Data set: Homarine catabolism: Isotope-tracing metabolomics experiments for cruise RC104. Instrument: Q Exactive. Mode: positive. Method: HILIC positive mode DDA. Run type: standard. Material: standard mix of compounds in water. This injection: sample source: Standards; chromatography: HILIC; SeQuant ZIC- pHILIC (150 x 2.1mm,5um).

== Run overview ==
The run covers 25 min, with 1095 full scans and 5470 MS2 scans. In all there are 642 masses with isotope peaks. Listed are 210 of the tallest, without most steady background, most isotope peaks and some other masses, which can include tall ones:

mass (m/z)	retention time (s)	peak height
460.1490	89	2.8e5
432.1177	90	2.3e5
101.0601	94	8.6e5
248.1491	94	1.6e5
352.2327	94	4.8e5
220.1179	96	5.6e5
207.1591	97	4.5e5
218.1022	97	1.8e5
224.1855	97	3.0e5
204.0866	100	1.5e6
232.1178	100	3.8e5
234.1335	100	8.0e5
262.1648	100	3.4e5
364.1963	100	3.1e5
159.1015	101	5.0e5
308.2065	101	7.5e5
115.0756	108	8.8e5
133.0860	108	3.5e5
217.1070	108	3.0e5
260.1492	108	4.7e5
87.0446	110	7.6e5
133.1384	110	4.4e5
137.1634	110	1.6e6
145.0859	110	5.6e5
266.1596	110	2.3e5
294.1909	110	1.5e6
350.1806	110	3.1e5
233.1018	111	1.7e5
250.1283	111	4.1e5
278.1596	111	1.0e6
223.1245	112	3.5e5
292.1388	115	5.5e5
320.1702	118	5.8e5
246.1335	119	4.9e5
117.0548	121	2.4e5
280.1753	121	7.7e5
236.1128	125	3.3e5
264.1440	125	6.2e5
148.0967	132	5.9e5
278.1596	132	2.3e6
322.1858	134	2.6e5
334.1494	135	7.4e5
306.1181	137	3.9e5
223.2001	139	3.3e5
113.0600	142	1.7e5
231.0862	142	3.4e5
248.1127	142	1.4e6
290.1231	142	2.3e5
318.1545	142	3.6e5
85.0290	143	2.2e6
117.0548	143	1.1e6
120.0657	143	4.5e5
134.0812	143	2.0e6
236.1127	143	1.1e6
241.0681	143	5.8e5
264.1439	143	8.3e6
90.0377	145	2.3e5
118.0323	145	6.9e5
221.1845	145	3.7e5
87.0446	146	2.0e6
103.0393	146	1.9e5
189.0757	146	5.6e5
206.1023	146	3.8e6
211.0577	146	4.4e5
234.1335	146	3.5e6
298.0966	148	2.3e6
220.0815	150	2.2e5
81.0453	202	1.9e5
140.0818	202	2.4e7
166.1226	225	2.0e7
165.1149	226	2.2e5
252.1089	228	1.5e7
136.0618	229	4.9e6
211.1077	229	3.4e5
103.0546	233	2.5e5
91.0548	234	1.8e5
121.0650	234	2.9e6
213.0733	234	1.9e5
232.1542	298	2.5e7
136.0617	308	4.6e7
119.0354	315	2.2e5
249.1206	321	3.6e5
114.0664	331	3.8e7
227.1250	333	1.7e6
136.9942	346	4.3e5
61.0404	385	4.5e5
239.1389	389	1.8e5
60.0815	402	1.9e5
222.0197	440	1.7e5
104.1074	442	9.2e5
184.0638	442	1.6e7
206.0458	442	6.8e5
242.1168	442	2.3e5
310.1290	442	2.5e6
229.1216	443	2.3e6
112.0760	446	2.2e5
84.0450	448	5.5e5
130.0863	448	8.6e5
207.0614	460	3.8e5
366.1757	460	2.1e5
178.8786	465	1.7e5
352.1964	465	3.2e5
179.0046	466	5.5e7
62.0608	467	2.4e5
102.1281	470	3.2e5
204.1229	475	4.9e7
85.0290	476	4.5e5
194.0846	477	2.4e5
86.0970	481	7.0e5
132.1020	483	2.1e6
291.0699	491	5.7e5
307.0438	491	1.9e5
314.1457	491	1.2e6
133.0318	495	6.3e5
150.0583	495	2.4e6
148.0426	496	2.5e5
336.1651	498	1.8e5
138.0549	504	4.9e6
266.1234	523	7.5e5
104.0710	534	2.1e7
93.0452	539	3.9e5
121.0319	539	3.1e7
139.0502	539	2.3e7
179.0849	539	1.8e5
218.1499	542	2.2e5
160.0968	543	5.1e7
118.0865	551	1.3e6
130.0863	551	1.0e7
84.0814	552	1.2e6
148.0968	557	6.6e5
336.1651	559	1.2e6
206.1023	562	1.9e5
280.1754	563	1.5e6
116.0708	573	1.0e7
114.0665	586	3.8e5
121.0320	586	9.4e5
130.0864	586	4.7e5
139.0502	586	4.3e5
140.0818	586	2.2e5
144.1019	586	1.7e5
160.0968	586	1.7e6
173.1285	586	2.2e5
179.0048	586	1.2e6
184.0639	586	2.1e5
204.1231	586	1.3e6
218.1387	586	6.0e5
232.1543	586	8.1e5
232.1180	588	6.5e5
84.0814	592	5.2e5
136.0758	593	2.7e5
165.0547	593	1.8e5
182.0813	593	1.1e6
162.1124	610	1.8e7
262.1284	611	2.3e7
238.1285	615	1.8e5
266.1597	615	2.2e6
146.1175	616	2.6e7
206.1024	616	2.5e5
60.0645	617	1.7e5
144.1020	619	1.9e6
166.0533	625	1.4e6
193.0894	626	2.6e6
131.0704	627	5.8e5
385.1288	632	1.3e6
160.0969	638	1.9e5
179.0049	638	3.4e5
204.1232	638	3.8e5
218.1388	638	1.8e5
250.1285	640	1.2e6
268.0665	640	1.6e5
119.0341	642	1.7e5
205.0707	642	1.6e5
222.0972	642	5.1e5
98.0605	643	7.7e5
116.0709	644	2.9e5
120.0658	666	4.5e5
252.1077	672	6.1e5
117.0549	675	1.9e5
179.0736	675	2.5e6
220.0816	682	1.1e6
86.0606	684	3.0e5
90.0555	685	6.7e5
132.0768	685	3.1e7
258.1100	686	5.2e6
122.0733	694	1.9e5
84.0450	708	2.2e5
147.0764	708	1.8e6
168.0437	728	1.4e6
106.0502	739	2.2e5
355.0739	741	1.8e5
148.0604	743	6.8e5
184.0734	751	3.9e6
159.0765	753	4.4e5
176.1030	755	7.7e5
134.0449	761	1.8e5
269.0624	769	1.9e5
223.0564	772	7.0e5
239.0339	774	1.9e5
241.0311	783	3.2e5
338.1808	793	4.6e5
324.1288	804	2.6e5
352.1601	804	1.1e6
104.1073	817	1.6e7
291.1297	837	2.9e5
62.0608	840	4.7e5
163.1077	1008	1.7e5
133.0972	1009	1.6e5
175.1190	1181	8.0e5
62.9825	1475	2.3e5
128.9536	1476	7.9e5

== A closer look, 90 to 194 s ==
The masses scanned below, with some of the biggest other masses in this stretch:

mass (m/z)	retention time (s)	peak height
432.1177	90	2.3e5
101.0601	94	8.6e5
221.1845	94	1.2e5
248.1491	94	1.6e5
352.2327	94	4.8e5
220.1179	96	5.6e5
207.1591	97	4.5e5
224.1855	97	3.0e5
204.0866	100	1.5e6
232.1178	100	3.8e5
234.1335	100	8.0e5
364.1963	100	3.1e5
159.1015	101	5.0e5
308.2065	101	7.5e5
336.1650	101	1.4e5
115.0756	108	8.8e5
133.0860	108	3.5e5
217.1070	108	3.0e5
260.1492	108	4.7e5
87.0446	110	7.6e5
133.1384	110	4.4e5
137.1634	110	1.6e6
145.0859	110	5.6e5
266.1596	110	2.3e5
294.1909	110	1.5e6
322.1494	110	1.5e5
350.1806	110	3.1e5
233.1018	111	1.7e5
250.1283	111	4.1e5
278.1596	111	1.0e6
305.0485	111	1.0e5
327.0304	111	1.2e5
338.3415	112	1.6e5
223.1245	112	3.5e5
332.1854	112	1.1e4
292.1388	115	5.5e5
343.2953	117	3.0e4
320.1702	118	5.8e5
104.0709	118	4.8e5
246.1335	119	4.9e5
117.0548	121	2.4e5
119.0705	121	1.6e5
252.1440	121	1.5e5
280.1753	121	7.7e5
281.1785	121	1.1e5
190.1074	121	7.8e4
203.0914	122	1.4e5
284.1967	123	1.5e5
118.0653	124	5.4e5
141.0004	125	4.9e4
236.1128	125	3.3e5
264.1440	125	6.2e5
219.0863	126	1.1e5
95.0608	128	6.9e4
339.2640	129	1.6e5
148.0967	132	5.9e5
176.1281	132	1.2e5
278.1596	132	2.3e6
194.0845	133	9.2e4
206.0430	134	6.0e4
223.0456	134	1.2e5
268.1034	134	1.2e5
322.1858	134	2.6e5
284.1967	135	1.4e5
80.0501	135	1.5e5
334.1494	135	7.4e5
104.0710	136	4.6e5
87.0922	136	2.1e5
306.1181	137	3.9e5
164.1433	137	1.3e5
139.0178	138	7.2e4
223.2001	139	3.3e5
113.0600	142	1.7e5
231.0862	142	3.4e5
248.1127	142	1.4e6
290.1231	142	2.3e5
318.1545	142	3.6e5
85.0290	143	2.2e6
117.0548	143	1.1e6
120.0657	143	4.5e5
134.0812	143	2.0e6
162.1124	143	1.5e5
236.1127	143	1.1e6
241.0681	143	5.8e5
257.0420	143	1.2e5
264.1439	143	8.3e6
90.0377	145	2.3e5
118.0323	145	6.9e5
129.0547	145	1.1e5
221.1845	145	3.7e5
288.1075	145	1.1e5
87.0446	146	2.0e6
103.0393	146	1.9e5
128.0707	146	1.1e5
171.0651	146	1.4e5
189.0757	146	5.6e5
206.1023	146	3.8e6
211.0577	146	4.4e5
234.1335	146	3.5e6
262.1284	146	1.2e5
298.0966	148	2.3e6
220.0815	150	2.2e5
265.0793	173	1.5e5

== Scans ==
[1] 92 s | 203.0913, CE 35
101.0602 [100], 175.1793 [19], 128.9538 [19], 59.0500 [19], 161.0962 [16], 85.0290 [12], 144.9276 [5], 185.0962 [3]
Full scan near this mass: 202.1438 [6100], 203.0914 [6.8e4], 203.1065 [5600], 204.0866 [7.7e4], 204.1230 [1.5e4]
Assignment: Ion formula probably C9H15O5+. Confidence 0.75.
Annotated peaks: 59.0500 C3H7O+ loss of C6H8O4 | 85.0290 C4H5O2+ loss of C5H10O3 | 101.0602 C5H9O2+ loss of C4H6O3

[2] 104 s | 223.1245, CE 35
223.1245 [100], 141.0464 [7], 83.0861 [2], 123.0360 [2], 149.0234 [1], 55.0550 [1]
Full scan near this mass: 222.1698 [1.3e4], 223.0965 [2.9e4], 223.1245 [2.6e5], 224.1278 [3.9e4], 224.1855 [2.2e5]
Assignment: Fragments with one fitting formula: 83.0861 C6H11+.

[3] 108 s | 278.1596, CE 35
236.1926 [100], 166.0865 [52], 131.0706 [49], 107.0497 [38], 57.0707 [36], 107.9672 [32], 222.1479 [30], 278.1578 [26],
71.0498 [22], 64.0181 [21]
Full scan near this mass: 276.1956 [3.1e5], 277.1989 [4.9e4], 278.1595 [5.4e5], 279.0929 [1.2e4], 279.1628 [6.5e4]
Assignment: Ion formula probably C12H24NO6+. A better scan would help confirm this. Confidence 0.73.
Annotated peaks: 57.0707 C4H9+ | 64.0181 C4H2N+ | 71.0498 C4H7O+ | 107.0497 C7H7O+ | 131.0706 C6H11O3+ loss of C6H13NO3 | 166.0865 C9H12NO2+ | 278.1578 precursor

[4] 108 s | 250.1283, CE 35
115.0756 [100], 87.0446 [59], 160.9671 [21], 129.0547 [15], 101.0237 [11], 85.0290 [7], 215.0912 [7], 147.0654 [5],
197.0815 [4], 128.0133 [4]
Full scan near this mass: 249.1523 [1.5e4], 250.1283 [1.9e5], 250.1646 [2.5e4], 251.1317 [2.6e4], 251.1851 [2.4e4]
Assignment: Ion formula C10H20NO6+; adduct and structure open. Confidence 0.97.
Annotated peaks: 85.0290 C4H5O2+ loss of C6H15NO4 | 87.0446 C4H7O2+ loss of C6H13NO4 | 101.0237 C4H5O3+ loss of C6H15NO3 | 115.0756 C6H11O2+ loss of C4H9NO4 | 129.0547 C6H9O3+ loss of C4H11NO3 | 147.0654 C6H11O4+ loss of C4H9NO2 | 197.0815 C10H13O4+ loss of 2 H2O + NH3 | 215.0912 C10H15O5+ loss of H2O + NH3

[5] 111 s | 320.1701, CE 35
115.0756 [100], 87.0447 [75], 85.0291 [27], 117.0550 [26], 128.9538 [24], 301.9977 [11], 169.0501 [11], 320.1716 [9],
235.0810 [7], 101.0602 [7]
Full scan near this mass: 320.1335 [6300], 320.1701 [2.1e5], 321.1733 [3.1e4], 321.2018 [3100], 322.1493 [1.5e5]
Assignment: Ion formula C14H26NO7+; adduct and structure open. Confidence 0.92.
Annotated peaks: 85.0291 C4H5O2+ | 87.0447 C4H7O2+ | 101.0602 C5H9O2+ | 115.0756 C6H11O2+ | 117.0550 C5H9O3+ | 169.0501 C8H9O4+ | 320.1716 precursor

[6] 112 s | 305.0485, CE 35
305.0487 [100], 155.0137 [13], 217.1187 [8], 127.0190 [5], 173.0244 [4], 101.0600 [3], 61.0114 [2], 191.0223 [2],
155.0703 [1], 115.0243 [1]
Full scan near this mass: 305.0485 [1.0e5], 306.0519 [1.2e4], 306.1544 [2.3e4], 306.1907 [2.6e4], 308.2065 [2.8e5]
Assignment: Fragments with one fitting formula: 101.0600 C5H9O2+.

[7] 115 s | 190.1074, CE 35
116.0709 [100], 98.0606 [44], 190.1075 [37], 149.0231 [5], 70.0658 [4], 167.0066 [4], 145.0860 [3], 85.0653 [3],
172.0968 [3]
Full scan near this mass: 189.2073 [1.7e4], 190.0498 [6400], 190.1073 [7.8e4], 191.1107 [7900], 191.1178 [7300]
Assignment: Ion formula C8H16NO4+; adduct and structure open. Confidence 1.00.
Annotated peaks: 98.0606 C5H8NO+ loss of C3H8O3 | 116.0709 C5H10NO2+ loss of C3H6O2 | 190.1075 precursor

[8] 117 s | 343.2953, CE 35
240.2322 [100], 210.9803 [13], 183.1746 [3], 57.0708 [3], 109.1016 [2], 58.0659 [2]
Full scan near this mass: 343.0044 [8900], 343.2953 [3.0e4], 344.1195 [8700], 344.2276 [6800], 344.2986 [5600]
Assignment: Ion formula C19H39N2O3+; adduct and structure open. Confidence 1.00. Class: Carboxylic acids and derivatives.
Annotated peaks: 240.2322 C15H30NO+ loss of C4H9NO2

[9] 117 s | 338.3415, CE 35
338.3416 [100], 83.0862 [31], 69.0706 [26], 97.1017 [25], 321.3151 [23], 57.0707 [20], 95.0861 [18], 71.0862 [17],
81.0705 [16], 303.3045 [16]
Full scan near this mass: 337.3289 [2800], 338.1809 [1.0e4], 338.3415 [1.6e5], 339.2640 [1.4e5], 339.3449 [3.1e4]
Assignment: Likely the lipid FA 22:1 amide (C22H43NO, [M+H]+). Confidence 0.85.
Annotated peaks: 57.0707 C4H9+ | 69.0706 C5H9+ | 71.0862 C5H11+ | 81.0705 C6H9+ | 83.0862 C6H11+ | 95.0861 C7H11+ | 97.1017 C7H13+ | 338.3416 precursor

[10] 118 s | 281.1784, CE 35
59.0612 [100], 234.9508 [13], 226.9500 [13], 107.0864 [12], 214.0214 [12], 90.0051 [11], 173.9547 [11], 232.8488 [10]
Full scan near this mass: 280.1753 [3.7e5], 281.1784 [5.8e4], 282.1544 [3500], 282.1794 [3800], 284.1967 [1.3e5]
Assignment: Ion formula probably C12H26NO6+. The selected precursor is its M+1 isotope peak.

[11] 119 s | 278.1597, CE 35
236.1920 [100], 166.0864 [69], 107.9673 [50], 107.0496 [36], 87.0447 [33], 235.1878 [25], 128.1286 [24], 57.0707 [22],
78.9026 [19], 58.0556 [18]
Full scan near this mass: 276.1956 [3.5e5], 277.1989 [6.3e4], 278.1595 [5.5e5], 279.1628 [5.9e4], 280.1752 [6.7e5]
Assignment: Ion formula probably C12H24NO6+. This ion alone may not settle the call. Much of the strong signal is not assigned to this ion.

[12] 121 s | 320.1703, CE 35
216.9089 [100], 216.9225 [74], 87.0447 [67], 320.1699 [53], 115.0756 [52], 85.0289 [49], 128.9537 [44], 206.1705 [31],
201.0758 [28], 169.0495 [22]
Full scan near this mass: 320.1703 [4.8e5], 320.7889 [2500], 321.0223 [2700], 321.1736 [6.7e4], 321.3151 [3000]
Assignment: Ion formula C14H26NO7+; adduct and structure open. A better scan would help confirm this. Much of the strong signal is not assigned to this ion.

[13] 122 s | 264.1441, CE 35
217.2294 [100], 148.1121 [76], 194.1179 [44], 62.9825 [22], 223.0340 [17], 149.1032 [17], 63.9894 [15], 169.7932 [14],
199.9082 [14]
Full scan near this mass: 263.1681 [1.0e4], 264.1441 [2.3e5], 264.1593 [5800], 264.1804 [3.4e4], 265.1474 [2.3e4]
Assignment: Ion formula probably C11H22NO6+. This ion alone may not settle the call.

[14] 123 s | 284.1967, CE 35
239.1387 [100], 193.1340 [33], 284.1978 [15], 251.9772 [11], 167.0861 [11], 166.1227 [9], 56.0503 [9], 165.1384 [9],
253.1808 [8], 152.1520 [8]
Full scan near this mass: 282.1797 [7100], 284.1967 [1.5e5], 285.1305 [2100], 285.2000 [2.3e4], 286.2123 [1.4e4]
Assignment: Ion formula probably C14H26N3O3+. A better scan would help confirm this.

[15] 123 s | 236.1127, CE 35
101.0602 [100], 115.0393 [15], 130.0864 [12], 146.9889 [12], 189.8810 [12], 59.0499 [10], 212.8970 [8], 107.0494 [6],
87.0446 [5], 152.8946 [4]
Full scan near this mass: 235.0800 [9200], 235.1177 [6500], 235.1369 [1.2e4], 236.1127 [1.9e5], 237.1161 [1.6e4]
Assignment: Ion formula C9H18NO6+; adduct and structure open. Confidence 0.94.
Annotated peaks: 59.0499 C3H7O+ loss of C6H11NO5 | 87.0446 C4H7O2+ loss of C5H11NO4 | 101.0602 C5H9O2+ loss of C4H9NO4 | 107.0494 C7H7O+ | 115.0393 C5H7O3+ loss of C4H11NO3 | 130.0864 C6H12NO2+ loss of C3H6O4

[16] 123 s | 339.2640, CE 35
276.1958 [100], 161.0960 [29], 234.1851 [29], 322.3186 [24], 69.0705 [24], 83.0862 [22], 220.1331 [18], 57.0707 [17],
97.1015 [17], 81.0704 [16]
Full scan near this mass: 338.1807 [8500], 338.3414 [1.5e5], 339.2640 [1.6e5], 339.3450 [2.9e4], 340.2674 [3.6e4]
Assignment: Fragments with one fitting formula: 97.1015 C7H13+, 83.0862 C6H11+, 81.0704 C6H9+, 69.0705 C5H9+.

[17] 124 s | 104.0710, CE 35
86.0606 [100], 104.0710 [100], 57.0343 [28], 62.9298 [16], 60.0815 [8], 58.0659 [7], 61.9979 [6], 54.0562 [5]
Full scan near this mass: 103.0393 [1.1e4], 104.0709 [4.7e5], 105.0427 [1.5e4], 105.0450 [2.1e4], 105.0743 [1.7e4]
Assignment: Likely 3-aminoisobutanoic acid, CC(CN)C(=O)O (C4H9NO2, [M+H]+). Confidence 0.78.
Annotated peaks: 57.0343 C3H5O+ loss of CH5NO | 58.0659 C3H8N+ loss of CH2O2 | 60.0815 C3H10N+ loss of CO2 | 86.0606 C4H8NO+ loss of H2O | 104.0710 precursor
Candidates for C4H9NO2 [M+H]+, with the chance of each: 3-aminoisobutanoic acid, CC(CN)C(=O)O: 0.78 | none of these: 0.22

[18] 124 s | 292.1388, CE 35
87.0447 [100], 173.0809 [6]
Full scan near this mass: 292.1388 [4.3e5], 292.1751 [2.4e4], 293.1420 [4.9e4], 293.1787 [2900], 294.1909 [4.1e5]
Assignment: Ion formula probably C12H22NO7+. Confidence 0.65.
Annotated peaks: 87.0447 C4H7O2+ | 173.0809 C8H13O4+ loss of C4H9NO3

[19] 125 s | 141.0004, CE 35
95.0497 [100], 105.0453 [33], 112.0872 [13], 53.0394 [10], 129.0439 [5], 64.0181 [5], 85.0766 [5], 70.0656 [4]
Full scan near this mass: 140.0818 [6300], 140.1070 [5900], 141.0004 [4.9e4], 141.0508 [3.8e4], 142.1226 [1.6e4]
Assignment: Ion formula C6H5O2S+; adduct and structure open. Much of the strong signal is not assigned to this ion. The spectrum may be mixed.

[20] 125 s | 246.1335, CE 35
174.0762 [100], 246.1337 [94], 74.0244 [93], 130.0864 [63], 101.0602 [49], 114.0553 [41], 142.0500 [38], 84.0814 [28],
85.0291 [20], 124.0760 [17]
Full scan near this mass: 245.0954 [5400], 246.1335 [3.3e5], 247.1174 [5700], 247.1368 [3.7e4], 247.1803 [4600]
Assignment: C11H20NO5+; most likely C11H19NO5 as [M+H]+. No structure assigned. Confidence 0.78.
Annotated peaks: 74.0244 C2H4NO2+ loss of C9H16O3 | 84.0814 C5H10N+ loss of C6H10O5 | 85.0291 C4H5O2+ loss of C7H15NO3 | 101.0602 C5H9O2+ loss of C6H11NO3 | 114.0553 C5H8NO2+ loss of C6H12O3 | 124.0760 C7H10NO+ loss of C4H10O4 | 130.0864 C6H12NO2+ loss of C5H8O3 | 142.0500 C6H8NO3+ loss of C5H12O2 | 174.0762 C7H12NO4+ loss of C4H8O | 246.1337 precursor

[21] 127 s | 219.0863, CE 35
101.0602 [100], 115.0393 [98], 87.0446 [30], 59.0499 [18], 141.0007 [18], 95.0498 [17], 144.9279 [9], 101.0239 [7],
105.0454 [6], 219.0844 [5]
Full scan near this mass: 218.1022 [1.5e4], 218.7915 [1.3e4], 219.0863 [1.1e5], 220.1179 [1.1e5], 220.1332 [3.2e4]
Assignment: Ion formula C9H15O6+; adduct and structure open. Confidence 0.96.
Annotated peaks: 59.0499 C3H7O+ loss of C6H8O5 | 87.0446 C4H7O2+ loss of C5H8O4 | 95.0498 C6H7O+ loss of C3H8O5 | 101.0239 C4H5O3+ loss of C5H10O3 | 101.0602 C5H9O2+ loss of C4H6O4 | 115.0393 C5H7O3+ loss of C4H8O3

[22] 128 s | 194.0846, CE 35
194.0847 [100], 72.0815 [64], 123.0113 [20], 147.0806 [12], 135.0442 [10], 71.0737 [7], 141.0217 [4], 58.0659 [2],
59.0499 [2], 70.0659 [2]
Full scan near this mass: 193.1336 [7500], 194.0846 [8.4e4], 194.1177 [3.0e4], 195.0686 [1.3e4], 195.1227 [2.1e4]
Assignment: Ion formula probably C7H16NO3S+. Confidence 0.77.
Annotated peaks: 72.0815 C4H10N+ loss of C3H6O3S | 123.0113 C3H7O3S+ loss of C4H9N | 194.0847 precursor

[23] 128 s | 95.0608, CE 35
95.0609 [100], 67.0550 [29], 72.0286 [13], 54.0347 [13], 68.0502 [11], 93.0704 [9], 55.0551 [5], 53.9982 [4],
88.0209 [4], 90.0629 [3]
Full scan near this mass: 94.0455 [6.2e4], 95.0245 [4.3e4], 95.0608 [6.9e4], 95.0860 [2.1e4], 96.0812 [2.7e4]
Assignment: Mass differences fit HCN to 68.0502. The spectrum may be mixed.

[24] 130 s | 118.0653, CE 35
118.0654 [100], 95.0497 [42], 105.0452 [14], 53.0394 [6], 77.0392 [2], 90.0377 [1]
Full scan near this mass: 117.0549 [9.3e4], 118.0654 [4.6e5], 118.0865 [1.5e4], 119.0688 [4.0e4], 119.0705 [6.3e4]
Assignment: Ion formula probably C8H8N+.

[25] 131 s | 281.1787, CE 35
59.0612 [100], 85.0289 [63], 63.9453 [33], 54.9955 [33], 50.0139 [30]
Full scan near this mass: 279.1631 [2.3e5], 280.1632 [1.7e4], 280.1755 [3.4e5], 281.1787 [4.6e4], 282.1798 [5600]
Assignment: Ion formula probably C12H26NO6+. The selected precursor is its M+1 isotope peak.

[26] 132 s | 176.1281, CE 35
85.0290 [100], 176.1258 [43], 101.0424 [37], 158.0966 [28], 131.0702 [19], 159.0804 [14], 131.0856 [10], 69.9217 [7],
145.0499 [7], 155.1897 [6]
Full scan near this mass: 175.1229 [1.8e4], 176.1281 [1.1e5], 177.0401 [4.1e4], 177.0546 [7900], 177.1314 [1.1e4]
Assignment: Ion formula C8H18NO3+; adduct and structure open. Confidence 0.96.
Annotated peaks: 85.0290 C4H5O2+ | 131.0702 C6H11O3+ loss of C2H7N

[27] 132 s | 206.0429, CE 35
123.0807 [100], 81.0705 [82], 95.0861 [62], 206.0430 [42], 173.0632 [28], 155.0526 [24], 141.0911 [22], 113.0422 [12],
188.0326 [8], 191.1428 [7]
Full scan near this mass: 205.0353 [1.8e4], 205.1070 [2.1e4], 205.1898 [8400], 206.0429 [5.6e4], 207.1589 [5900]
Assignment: Fragments with one fitting formula: 81.0705 C6H9+.

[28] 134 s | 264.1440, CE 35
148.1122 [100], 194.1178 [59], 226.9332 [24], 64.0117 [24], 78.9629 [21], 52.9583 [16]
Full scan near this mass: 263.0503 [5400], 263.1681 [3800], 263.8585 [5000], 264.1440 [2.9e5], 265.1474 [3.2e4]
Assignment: Ion formula probably C11H22NO6+. This ion alone may not settle the call.

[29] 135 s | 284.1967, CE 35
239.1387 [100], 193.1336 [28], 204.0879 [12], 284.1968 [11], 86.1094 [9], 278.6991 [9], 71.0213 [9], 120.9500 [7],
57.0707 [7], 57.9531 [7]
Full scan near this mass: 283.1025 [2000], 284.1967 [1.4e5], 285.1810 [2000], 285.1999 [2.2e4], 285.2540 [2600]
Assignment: Ion formula probably C14H26N3O3+. A better scan would help confirm this.

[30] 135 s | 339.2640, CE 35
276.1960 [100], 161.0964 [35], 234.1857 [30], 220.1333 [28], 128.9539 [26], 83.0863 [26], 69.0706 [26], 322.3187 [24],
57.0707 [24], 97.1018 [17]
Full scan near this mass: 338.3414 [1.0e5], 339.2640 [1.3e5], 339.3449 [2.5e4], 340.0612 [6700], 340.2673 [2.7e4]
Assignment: Tentative formulas, best first: C19H35N2O3+, score 0.61. If right, neutral C19H34N2O3, [M+H]+. Under C19H35N2O3+: assigned ions: 276.1960 C17H26NO2+, 234.1857 C15H24NO+, 161.0964 C11H13O+, 97.1018 C7H13+, 83.0863 C6H11+, 69.0706 C5H9+, 57.0707 C4H9+.

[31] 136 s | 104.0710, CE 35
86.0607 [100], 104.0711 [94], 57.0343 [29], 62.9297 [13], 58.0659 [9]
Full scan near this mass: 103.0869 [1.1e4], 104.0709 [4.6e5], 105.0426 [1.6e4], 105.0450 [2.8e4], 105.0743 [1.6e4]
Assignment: Likely 3-aminoisobutanoic acid, CC(CN)C(=O)O (C4H9NO2, [M+H]+). Confidence 0.80.
Annotated peaks: 57.0343 C3H5O+ loss of CH5NO | 58.0659 C3H8N+ loss of CH2O2 | 86.0607 C4H8NO+ loss of H2O | 104.0711 precursor
Candidates for C4H9NO2 [M+H]+, with the chance of each: 3-aminoisobutanoic acid, CC(CN)C(=O)O: 0.80 | none of these: 0.20

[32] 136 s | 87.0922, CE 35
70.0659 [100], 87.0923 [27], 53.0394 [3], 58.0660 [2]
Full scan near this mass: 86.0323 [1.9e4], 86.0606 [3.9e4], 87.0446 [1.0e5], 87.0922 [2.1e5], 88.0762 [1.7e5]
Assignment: C4H11N2+; most likely C4H10N2 as [M+H]+. No structure assigned. Confidence 0.85.
Annotated peaks: 70.0659 C4H8N+ loss of NH3 | 87.0923 precursor
Candidates for C4H10N2 [M+H]+, with the chance of each: 2-methylprop-1-ene-1,1-diamine, CC(C)=C(N)N: 0.11 | 1-imino-2-methylpropan-2-amine, CC(C)(N)C=N: 0.04 | but-3-ene-1,1-diamine, C=CCC(N)N: 0.04 | 2-(methylideneamino)propan-2-amine, C=NC(C)(C)N: 0.04 | pyrrolidin-3-amine, NC1CCNC1: 0.03 | none of these: 0.74

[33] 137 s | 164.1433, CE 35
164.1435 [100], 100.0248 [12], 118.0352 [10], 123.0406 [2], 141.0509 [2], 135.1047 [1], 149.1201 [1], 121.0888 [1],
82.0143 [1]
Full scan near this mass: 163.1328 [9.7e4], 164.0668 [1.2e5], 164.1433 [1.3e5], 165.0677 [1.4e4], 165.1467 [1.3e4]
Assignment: Ion formula probably C11H18N+. The call may need more than this one scan. The spectrum may be mixed.

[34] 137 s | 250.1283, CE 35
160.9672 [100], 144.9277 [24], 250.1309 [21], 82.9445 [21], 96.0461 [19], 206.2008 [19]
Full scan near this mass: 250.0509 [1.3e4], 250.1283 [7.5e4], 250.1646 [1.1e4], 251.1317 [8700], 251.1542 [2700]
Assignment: Ion formula probably C10H20NO6+. This ion alone may not settle the call.

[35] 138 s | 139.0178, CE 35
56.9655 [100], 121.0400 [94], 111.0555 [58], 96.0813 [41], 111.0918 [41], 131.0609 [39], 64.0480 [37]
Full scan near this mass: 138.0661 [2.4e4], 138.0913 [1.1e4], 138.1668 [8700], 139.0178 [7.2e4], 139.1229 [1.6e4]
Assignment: Reads as calcium adduct ion (CaC4H7N2O+). A better scan would help confirm this. Confidence 0.90.

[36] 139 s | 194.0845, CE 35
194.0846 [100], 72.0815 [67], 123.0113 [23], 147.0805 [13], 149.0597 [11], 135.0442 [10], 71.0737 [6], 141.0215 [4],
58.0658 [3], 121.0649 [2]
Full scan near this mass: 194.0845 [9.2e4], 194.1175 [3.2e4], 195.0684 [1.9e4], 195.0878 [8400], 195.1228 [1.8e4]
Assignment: Ion formula probably C7H16NO3S+. Confidence 0.77.
Annotated peaks: 58.0658 C3H8N+ loss of C4H8O3S | 72.0815 C4H10N+ loss of C3H6O3S | 123.0113 C3H7O3S+ loss of C4H9N | 194.0846 precursor

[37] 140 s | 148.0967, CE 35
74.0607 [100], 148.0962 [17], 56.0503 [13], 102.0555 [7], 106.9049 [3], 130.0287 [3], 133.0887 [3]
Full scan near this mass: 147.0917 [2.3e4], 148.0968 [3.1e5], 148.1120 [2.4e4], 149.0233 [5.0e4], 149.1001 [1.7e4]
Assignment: Ion formula C6H14NO3+; adduct and structure open. Confidence 1.00.
Annotated peaks: 56.0503 C3H6N+ loss of C3H8O3 | 74.0607 C3H8NO+ loss of C3H6O2 | 102.0555 C4H8NO2+ loss of C2H6O | 148.0962 precursor

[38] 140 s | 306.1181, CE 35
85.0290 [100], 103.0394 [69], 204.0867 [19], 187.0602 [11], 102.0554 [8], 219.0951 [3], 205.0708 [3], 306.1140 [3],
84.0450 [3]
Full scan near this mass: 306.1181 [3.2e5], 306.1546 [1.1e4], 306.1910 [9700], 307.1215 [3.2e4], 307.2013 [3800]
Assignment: Ion formula C12H20NO8+; adduct and structure open. Confidence 0.97.
Annotated peaks: 85.0290 C4H5O2+ | 103.0394 C4H7O3+ | 187.0602 C8H11O5+ loss of C4H9NO3 | 204.0867 C8H14NO5+ loss of C4H6O3

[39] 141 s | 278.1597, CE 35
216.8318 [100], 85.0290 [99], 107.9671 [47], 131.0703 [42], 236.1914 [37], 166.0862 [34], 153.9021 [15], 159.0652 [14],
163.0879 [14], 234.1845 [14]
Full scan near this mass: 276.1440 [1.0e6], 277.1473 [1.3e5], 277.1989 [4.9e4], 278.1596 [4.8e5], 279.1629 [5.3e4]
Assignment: Fragments with one fitting formula: 131.0703 C6H11O3+, 85.0290 C4H5O2+.

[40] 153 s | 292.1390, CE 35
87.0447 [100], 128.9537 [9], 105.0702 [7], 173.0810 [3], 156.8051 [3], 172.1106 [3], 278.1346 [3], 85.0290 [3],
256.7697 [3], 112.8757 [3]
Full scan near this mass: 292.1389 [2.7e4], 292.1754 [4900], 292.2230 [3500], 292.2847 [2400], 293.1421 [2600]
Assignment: Ion formula probably C12H22NO7+. Confidence 0.65.
Annotated peaks: 87.0447 C4H7O2+ | 105.0702 C8H9+

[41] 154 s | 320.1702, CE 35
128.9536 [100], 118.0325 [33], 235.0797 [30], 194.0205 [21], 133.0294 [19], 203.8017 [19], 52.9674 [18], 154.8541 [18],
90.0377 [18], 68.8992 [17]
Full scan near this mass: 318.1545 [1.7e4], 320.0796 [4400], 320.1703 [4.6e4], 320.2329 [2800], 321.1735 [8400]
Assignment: Ion formula probably C14H26NO7+. This ion alone may not settle the call. Much of the strong signal is not assigned to this ion.

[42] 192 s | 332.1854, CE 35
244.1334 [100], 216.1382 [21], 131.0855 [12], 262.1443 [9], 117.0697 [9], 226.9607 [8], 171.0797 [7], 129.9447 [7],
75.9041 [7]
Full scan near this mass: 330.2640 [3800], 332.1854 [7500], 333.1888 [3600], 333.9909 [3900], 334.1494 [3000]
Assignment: Ion formula probably C19H26NO4+. Confidence 0.78.
Annotated peaks: 117.0697 C9H9+ | 131.0855 C10H11+ | 216.1382 C14H18NO+ loss of C5H8O3 | 244.1334 C15H18NO2+ loss of C4H8O2 | 262.1443 C15H20NO3+ loss of C4H6O

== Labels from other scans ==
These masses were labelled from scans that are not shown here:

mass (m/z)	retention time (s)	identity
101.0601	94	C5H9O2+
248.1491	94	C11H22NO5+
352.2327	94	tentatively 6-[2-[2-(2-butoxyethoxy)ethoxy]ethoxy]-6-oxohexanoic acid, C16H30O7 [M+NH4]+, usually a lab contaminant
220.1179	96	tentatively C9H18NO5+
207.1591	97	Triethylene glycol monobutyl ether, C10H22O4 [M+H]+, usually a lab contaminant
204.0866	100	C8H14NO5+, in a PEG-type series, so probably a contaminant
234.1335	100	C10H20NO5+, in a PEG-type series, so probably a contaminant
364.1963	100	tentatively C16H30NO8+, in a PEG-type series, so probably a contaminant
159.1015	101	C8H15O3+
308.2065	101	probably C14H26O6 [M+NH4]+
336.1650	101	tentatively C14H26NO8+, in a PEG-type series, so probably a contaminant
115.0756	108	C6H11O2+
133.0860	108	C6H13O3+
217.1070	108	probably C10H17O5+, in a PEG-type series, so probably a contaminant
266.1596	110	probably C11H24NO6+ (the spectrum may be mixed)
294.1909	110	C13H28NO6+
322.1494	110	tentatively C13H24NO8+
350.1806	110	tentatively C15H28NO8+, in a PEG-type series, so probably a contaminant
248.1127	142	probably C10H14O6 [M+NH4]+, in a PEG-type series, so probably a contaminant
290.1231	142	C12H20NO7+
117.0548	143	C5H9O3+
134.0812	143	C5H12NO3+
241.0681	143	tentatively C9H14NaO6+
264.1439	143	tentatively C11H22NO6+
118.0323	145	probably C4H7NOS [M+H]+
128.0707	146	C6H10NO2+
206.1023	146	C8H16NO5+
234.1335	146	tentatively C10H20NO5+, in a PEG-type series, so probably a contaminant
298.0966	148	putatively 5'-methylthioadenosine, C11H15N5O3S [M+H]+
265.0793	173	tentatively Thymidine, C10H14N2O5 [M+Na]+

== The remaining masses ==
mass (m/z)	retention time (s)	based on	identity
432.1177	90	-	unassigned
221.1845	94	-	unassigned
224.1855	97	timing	probably [M+NH4]+ of the molecule that gives 207.1591 (Triethylene glycol monobutyl ether), usually a lab contaminant
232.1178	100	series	likely a PEG-type polymer or detergent, in a series with steps of C2H4O
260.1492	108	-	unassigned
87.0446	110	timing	probably an in-source fragment of the molecule that gives 292.1388 (tentatively C12H22NO7+), in a PEG-type series, so probably a contaminant
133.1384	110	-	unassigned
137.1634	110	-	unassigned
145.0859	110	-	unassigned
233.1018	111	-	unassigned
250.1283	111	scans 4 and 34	C10H20NO6+
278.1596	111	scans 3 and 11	tentatively C12H24NO6+, in a PEG-type series, so probably a contaminant
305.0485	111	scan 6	unassigned
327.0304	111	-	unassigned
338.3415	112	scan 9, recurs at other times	likely FA 22:1 amide, C22H43NO [M+H]+, usually a lab contaminant (perhaps background, or a peak's tail)
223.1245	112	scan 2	unassigned
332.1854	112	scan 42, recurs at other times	tentatively C19H26NO4+ (perhaps background, or a peak's tail)
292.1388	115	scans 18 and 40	tentatively C12H22NO7+, in a PEG-type series, so probably a contaminant
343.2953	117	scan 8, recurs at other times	C19H39N2O3+ (perhaps background, or a peak's tail)
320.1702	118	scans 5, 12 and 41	C14H26NO7+, in a PEG-type series, so probably a contaminant
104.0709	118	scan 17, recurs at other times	likely 3-aminoisobutanoic acid, C4H9NO2 [M+H]+ (perhaps background, or a peak's tail)
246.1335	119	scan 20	probably C11H19NO5 [M+H]+
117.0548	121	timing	probably an in-source fragment of the molecule that gives 320.1702 (C14H26NO7+), in a PEG-type series, so probably a contaminant
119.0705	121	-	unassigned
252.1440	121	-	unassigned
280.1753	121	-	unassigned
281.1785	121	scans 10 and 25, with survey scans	probably an isotope peak of 280.1753
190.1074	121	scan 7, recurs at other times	C8H16NO4+ (perhaps background, or a peak's tail)
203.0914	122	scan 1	tentatively C9H15O5+
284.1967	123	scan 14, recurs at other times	tentatively C14H26N3O3+ (perhaps background, or a peak's tail)
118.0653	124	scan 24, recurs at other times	tentatively C8H8N+ (perhaps background, or a peak's tail)
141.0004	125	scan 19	probably C6H5O2S+ (the spectrum may be mixed)
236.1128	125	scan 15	C9H18NO6+
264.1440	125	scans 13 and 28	tentatively C11H22NO6+
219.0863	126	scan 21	C9H15O6+
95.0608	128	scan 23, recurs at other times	unassigned (perhaps background, or a peak's tail)
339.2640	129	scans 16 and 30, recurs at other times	unassigned (perhaps background, or a peak's tail)
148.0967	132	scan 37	C6H14NO3+
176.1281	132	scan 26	C8H18NO3+
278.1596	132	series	likely a PEG-type polymer or detergent, in a series with steps of C2H4O
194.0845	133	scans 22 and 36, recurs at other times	tentatively C7H16NO3S+ (perhaps background, or a peak's tail)
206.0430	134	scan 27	unassigned
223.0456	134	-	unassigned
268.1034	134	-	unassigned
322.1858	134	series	likely a PEG-type polymer or detergent, in a series with steps of C2H4O
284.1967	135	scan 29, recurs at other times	tentatively C14H26N3O3+ (perhaps background, or a peak's tail)
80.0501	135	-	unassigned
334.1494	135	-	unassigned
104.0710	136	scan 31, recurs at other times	likely 3-aminoisobutanoic acid, C4H9NO2 [M+H]+ (perhaps background, or a peak's tail)
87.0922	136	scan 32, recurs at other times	probably C4H10N2 [M+H]+ (perhaps background, or a peak's tail)
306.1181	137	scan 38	C12H20NO8+
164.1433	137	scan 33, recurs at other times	tentatively C11H18N+ (the spectrum may be mixed) (perhaps background, or a peak's tail)
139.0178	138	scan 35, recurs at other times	probably a calcium adduct ion (perhaps background, or a peak's tail)
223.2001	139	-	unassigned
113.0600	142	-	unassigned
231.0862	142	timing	probably [M+H]+ of the molecule that gives 248.1127 (C10H14O6), in a PEG-type series, so probably a contaminant
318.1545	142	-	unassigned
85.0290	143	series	likely a PEG-type polymer or detergent, in a series with steps of C2H4O
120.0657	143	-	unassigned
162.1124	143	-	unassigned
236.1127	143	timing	probably [M+NH4]+ of the molecule that gives 241.0681 (tentatively C9H14O6)
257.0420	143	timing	probably [M+K]+ of the molecule that gives 241.0681 (tentatively C9H14O6)
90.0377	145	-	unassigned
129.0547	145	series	likely a PEG-type polymer or detergent, in a series with steps of C2H4O
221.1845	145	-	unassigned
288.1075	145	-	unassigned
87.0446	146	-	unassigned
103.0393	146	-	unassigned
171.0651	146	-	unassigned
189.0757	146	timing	probably [M+H]+ of the molecule that gives 206.1023 (C8H12O5)
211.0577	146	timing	probably [M+Na]+ of the molecule that gives 206.1023 (C8H12O5)
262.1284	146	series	likely a PEG-type polymer or detergent, in a series with steps of C2H4O
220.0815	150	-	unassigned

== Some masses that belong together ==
- At 97 s, 2 masses probably come from one molecule, Triethylene glycol monobutyl ether (C10H22O4), usually a lab contaminant: 207.1591 [M+H]+ and 224.1855 [M+NH4]+.
- At 142 s, 2 masses probably come from one molecule, C10H14O6, in a PEG-type series, so probably a contaminant: 248.1127 [M+NH4]+ and 231.0862 [M+H]+.
- At 143 s, 3 masses probably come from one molecule, C9H14O6: 241.0681 [M+Na]+, 236.1127 [M+NH4]+ and 257.0420 [M+K]+.
- At 146 s, 3 masses probably come from one molecule, C8H12O5: 206.1023 [M+NH4]+, 189.0757 [M+H]+ and 211.0577 [M+Na]+.